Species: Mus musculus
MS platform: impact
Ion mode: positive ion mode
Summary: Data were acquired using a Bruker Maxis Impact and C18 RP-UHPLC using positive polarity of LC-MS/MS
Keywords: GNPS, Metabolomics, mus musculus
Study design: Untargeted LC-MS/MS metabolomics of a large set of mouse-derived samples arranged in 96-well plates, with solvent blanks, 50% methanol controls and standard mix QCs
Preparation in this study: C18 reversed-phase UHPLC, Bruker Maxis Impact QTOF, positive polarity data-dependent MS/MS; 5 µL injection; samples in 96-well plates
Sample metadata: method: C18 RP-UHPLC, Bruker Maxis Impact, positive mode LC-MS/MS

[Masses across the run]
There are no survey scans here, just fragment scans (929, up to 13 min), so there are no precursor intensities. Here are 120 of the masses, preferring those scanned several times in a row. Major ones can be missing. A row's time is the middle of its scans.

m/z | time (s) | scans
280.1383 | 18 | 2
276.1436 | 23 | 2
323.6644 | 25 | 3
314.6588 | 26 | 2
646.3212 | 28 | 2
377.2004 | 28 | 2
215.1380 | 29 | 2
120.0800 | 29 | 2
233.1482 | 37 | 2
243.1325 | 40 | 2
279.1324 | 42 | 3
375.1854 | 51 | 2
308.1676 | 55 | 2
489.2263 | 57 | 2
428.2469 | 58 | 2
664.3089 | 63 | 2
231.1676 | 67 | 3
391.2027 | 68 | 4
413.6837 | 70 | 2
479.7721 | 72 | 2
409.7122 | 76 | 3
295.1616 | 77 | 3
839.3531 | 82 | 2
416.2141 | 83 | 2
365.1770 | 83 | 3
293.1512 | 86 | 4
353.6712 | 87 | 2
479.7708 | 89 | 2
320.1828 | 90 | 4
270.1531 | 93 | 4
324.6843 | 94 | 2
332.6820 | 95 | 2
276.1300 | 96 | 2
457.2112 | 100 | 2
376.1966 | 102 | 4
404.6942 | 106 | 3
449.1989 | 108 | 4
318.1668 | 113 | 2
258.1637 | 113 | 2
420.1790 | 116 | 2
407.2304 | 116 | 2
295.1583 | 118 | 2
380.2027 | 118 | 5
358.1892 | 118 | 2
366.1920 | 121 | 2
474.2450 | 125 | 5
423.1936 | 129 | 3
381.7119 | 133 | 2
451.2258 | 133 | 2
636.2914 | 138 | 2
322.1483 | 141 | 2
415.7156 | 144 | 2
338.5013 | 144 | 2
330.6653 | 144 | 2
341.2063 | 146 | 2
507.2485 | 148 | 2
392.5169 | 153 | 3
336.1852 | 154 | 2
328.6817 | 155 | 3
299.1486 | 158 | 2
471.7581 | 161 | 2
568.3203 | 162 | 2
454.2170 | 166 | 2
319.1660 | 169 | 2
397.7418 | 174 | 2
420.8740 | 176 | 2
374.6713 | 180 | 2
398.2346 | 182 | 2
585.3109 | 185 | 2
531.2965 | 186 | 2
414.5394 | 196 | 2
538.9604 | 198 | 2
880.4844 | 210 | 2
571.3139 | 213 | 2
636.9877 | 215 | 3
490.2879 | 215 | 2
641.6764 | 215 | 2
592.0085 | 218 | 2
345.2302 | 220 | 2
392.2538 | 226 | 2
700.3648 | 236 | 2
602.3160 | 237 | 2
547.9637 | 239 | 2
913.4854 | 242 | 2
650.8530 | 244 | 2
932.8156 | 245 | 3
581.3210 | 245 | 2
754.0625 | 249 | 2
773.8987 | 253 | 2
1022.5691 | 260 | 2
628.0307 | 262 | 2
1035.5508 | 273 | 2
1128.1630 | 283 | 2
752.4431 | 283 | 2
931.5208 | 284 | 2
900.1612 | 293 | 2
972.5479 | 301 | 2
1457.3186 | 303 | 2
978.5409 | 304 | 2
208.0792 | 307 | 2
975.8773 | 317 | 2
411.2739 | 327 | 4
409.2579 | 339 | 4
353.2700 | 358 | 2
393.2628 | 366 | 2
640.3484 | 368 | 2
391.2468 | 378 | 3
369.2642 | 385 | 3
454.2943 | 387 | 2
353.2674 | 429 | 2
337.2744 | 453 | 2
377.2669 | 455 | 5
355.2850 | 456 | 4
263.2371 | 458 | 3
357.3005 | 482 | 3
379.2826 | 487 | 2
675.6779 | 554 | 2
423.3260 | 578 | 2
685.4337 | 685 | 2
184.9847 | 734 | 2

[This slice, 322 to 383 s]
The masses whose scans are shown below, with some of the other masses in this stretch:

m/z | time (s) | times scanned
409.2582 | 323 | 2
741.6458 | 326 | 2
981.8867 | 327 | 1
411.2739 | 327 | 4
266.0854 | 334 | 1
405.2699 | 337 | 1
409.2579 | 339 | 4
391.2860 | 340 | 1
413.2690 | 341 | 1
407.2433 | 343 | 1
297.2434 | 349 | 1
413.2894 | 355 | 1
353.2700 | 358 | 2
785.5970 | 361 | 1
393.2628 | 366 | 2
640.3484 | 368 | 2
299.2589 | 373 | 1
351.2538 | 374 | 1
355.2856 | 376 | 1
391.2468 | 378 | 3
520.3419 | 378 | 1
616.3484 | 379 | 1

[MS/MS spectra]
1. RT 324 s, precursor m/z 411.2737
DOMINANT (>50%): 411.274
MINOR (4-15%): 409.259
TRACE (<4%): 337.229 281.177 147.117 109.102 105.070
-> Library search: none. No confident formula. Small ions: 147.117 C11H15+, 109.102 C8H13+, 105.070 C8H9+.

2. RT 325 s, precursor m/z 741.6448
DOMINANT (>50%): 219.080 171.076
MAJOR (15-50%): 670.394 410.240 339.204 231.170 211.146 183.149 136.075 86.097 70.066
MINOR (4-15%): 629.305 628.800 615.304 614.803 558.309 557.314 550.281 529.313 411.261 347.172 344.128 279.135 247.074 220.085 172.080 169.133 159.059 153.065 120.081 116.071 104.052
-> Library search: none. No confident formula. Small ions: 116.071 C5H10NO2+, 86.097 C5H12N+, 70.066 C4H8N+. Possible markers: 86.097 (leucine or isoleucine immonium), 70.066 (proline immonium).

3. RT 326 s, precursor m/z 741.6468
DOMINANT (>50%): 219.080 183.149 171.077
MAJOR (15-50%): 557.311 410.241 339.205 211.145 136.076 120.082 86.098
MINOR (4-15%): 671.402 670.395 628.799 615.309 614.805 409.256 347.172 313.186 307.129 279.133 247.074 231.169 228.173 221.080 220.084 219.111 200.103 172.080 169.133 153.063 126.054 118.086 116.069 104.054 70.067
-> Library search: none. No confident formula. Small ions: 118.086 C5H12NO2+, 116.069 C5H10NO2+, 86.098 C5H12N+, 70.067 C4H8N+. Possible markers: 86.098 (leucine or isoleucine immonium).

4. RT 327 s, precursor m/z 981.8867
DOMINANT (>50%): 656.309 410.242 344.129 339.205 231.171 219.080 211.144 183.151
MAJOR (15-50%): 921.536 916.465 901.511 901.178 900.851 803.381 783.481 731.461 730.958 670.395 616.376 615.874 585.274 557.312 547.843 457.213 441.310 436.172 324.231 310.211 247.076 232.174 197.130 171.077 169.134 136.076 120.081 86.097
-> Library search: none. No confident formula. Small ions: 86.097 C5H12N+. Possible markers: 86.097 (leucine or isoleucine immonium).

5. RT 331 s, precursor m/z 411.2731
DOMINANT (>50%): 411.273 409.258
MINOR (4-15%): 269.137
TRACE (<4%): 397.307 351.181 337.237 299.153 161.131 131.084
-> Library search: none. Formula candidates: C23H39O6+, score 0.31; C21H40NaO6+, score 0.14.

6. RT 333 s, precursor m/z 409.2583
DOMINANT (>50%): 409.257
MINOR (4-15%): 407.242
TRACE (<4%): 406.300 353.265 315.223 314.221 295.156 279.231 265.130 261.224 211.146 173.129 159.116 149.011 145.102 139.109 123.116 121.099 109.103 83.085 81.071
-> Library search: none. No confident formula. Small ions: 83.085 C6H11+, 81.071 C6H9+.

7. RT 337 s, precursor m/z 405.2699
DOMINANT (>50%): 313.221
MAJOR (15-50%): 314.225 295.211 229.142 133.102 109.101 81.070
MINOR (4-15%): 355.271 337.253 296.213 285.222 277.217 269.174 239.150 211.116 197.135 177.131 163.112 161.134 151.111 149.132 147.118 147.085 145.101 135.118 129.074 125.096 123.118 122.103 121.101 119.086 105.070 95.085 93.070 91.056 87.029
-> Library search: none. No confident formula. Small ions: 147.118 C11H15+, 135.118 C10H15+, 133.102 C10H13+, 123.118 C9H15+, 119.086 C9H11+, 81.070 C6H9+.

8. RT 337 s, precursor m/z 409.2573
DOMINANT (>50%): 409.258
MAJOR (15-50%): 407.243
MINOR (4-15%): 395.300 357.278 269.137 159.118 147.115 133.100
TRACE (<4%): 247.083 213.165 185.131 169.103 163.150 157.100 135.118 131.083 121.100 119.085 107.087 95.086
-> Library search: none. Formula candidates: C21H38NaO6+, score 0.18. Small ions: 163.150 C12H19+, 135.118 C10H15+, 107.087 C8H11+, 95.086 C7H11+.

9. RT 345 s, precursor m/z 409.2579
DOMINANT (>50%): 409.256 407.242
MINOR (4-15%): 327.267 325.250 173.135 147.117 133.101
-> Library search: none. Formula candidates: C23H37O6+, score 0.48; C27H37OS+, score 0.18; C21H38NaO6+, score 0.09. Small ions: 147.117 C11H15+.

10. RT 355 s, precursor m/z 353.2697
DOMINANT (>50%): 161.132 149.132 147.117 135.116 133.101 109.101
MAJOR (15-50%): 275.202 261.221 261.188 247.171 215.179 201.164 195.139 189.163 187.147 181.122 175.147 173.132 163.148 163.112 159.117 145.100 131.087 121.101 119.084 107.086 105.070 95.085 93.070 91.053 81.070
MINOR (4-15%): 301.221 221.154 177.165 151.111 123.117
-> Ion C21H37O4+, likely [M+H]+ of C21H36O4; structure open.
Peak assignments: 81.070 C6H9+ | 91.053 C7H7+ | 93.070 C7H9+ | 95.085 C7H11+ | 105.070 C8H9+ | 107.086 C8H11+ | 109.101 C8H13+ | 119.084 C9H11+ | 121.101 C9H13+ | 123.117 C9H15+ | 131.087 C10H11+ | 133.101 C10H13+ | 135.116 C10H15+ | 145.100 C11H13+ | 147.117 C11H15+ | 149.132 C11H17+ | 151.111 C10H15O+ | 159.117 C12H15+ | 161.132 C12H17+ (C9H20O4 lost) | 163.112 C11H15O+ (C10H22O3 lost) | 163.148 C12H19+ (C9H18O4 lost) | 173.132 C13H17+ | 175.147 C13H19+ (C8H18O4 lost) | 177.165 C13H21+ (C8H16O4 lost) | 181.122 C11H17O2+ (C10H20O2 lost) | 187.147 C14H19+ | 189.163 C14H21+ (C7H16O4 lost) | 195.139 C12H19O2+ (C9H18O2 lost) | 221.154 C14H21O2+ (C7H16O2 lost) | 261.221 C18H29O+ (C3H8O3 lost) | 275.202 C18H27O2+
Chance of each structure for C21H36O4 [M+H]+: Reichstein's substance K, CC12CCC(O)CC1CCC1C2CCC2(C)C1CCC2(O)C(O)CO 6% | none of these 94%

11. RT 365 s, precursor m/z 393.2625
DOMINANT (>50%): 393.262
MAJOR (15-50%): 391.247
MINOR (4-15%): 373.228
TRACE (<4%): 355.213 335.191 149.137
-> Tentative composition C21H38NaO5+. This scan alone may not settle the call.

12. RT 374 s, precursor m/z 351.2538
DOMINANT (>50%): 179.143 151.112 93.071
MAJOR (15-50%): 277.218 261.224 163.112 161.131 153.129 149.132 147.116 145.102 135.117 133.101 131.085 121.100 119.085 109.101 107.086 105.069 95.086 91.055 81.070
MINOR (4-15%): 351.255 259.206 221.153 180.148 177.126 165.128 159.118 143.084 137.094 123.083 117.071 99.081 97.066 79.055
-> Level 3: related to FA 18:3;O, with +C3H4O (+56.0262 Da). Formula C21H34O4, [M+H]+. Treat the relationship as a lead only.
Peak assignments: 79.055 C6H7+ | 81.070 C6H9+ | 91.055 C7H7+ | 93.071 C7H9+ | 95.086 C7H11+ | 97.066 C6H9O+ | 99.081 C6H11O+ | 105.069 C8H9+ | 107.086 C8H11+ | 109.101 C8H13+ | 119.085 C9H11+ | 121.100 C9H13+ | 131.085 C10H11+ | 133.101 C10H13+ | 135.117 C10H15+ | 145.102 C11H13+ | 147.116 C11H15+ | 149.132 C11H17+ | 151.112 C10H15O+ | 159.118 C12H15+ (C9H20O4 lost) | 161.131 C12H17+ (C9H18O4 lost) | 163.112 C11H15O+ (C10H20O3 lost) | 165.128 C11H17O+ (C10H18O3 lost) | 177.126 C12H17O+ (C9H18O3 lost) | 179.143 C12H19O+ (C9H16O3 lost) | 277.218 C18H29O2+ (C3H6O2 lost) | 351.255 C21H35O4+ precursor

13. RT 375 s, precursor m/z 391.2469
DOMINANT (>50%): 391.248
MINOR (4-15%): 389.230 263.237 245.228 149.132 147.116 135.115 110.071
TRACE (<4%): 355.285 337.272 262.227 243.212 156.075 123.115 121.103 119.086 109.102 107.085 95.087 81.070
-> Tentative composition C21H36NaO5+. This scan alone may not settle the call.
Peak assignments: 81.070 C6H9+ | 95.087 C7H11+ | 107.085 C8H11+ | 109.102 C8H13+ | 119.086 C9H11+ | 149.132 C11H17+ | 243.212 C18H27+ | 245.228 C18H29+ (C3H7NaO5 lost) | 391.248 C21H36NaO5+ precursor

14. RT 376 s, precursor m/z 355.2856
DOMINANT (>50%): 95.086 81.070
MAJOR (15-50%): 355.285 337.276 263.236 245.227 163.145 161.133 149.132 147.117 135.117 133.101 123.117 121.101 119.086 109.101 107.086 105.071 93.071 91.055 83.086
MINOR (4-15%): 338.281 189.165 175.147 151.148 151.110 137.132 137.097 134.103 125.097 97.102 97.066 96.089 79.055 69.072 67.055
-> The ion is C21H39O4+. Class: Fatty Acyls.
Peak assignments: 67.055 C5H7+ | 79.055 C6H7+ | 81.070 C6H9+ | 83.086 C6H11+ | 91.055 C7H7+ | 93.071 C7H9+ | 95.086 C7H11+ | 97.066 C6H9O+ | 97.102 C7H13+ | 105.071 C8H9+ | 107.086 C8H11+ | 109.101 C8H13+ | 119.086 C9H11+ | 121.101 C9H13+ | 123.117 C9H15+ | 125.097 C8H13O+ | 133.101 C10H13+ | 135.117 C10H15+ | 137.097 C9H13O+ | 137.132 C10H17+ | 147.117 C11H15+ | 149.132 C11H17+ | 151.110 C10H15O+ | 151.148 C11H19+ | 161.133 C12H17+ | 175.147 C13H19+ | 189.165 C14H21+ | 245.227 C18H29+ | 263.236 C18H31O+ (C3H8O3 lost) | 337.276 C21H37O3+ (H2O lost) | 355.285 C21H39O4+ precursor

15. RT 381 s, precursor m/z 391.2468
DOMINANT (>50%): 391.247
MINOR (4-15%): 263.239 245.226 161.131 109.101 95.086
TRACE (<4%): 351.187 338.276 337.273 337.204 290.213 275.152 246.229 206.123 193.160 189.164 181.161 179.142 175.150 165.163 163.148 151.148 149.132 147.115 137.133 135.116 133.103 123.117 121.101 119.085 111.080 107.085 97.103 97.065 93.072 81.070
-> Tentatively the lipid MG 18:3;O (C21H36O5, [M+Na]+). This ion alone may not settle the call.
Peak assignments: 81.070 C6H9+ | 95.086 C7H11+ | 97.065 C6H9O+ | 97.103 C7H13+ | 107.085 C8H11+ | 109.101 C8H13+ | 111.080 C7H11O+ | 119.085 C9H11+ | 121.101 C9H13+ | 123.117 C9H15+ | 137.133 C10H17+ | 149.132 C11H17+ | 151.148 C11H19+ | 163.148 C12H19+ | 189.164 C14H21+ | 193.160 C13H21O+ (C8H15NaO4 lost) | 263.239 C18H31O+ (C3H5NaO4 lost) | 391.247 C21H36NaO5+ precursor

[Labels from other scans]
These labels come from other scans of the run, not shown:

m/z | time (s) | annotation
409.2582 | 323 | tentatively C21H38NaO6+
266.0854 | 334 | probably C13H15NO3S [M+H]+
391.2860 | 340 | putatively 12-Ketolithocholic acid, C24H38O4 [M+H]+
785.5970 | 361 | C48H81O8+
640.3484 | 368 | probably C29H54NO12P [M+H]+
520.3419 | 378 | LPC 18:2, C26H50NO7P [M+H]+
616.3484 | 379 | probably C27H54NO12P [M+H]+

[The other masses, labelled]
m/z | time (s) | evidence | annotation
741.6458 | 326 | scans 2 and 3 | no label
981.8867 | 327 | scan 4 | no label
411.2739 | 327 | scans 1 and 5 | no label
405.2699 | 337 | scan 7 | no label
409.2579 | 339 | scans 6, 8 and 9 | no label
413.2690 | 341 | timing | probably [M+Na]+ of the molecule that gives 391.2860 (putatively 12-Ketolithocholic acid)
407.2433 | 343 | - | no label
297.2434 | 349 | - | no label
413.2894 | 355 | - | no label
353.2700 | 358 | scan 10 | probably C21H36O4 [M+H]+
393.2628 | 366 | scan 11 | tentatively C21H38NaO5+
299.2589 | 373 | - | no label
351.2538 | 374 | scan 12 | probably C21H34O4 [M+H]+
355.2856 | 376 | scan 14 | C21H39O4+
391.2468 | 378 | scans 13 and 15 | tentatively MG 18:3;O, C21H36O5 [M+Na]+

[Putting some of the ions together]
- At 340 s, 2 masses probably come from one molecule, putatively 12-Ketolithocholic acid (C24H38O4): 391.2860 [M+H]+ and 413.2690 [M+Na]+.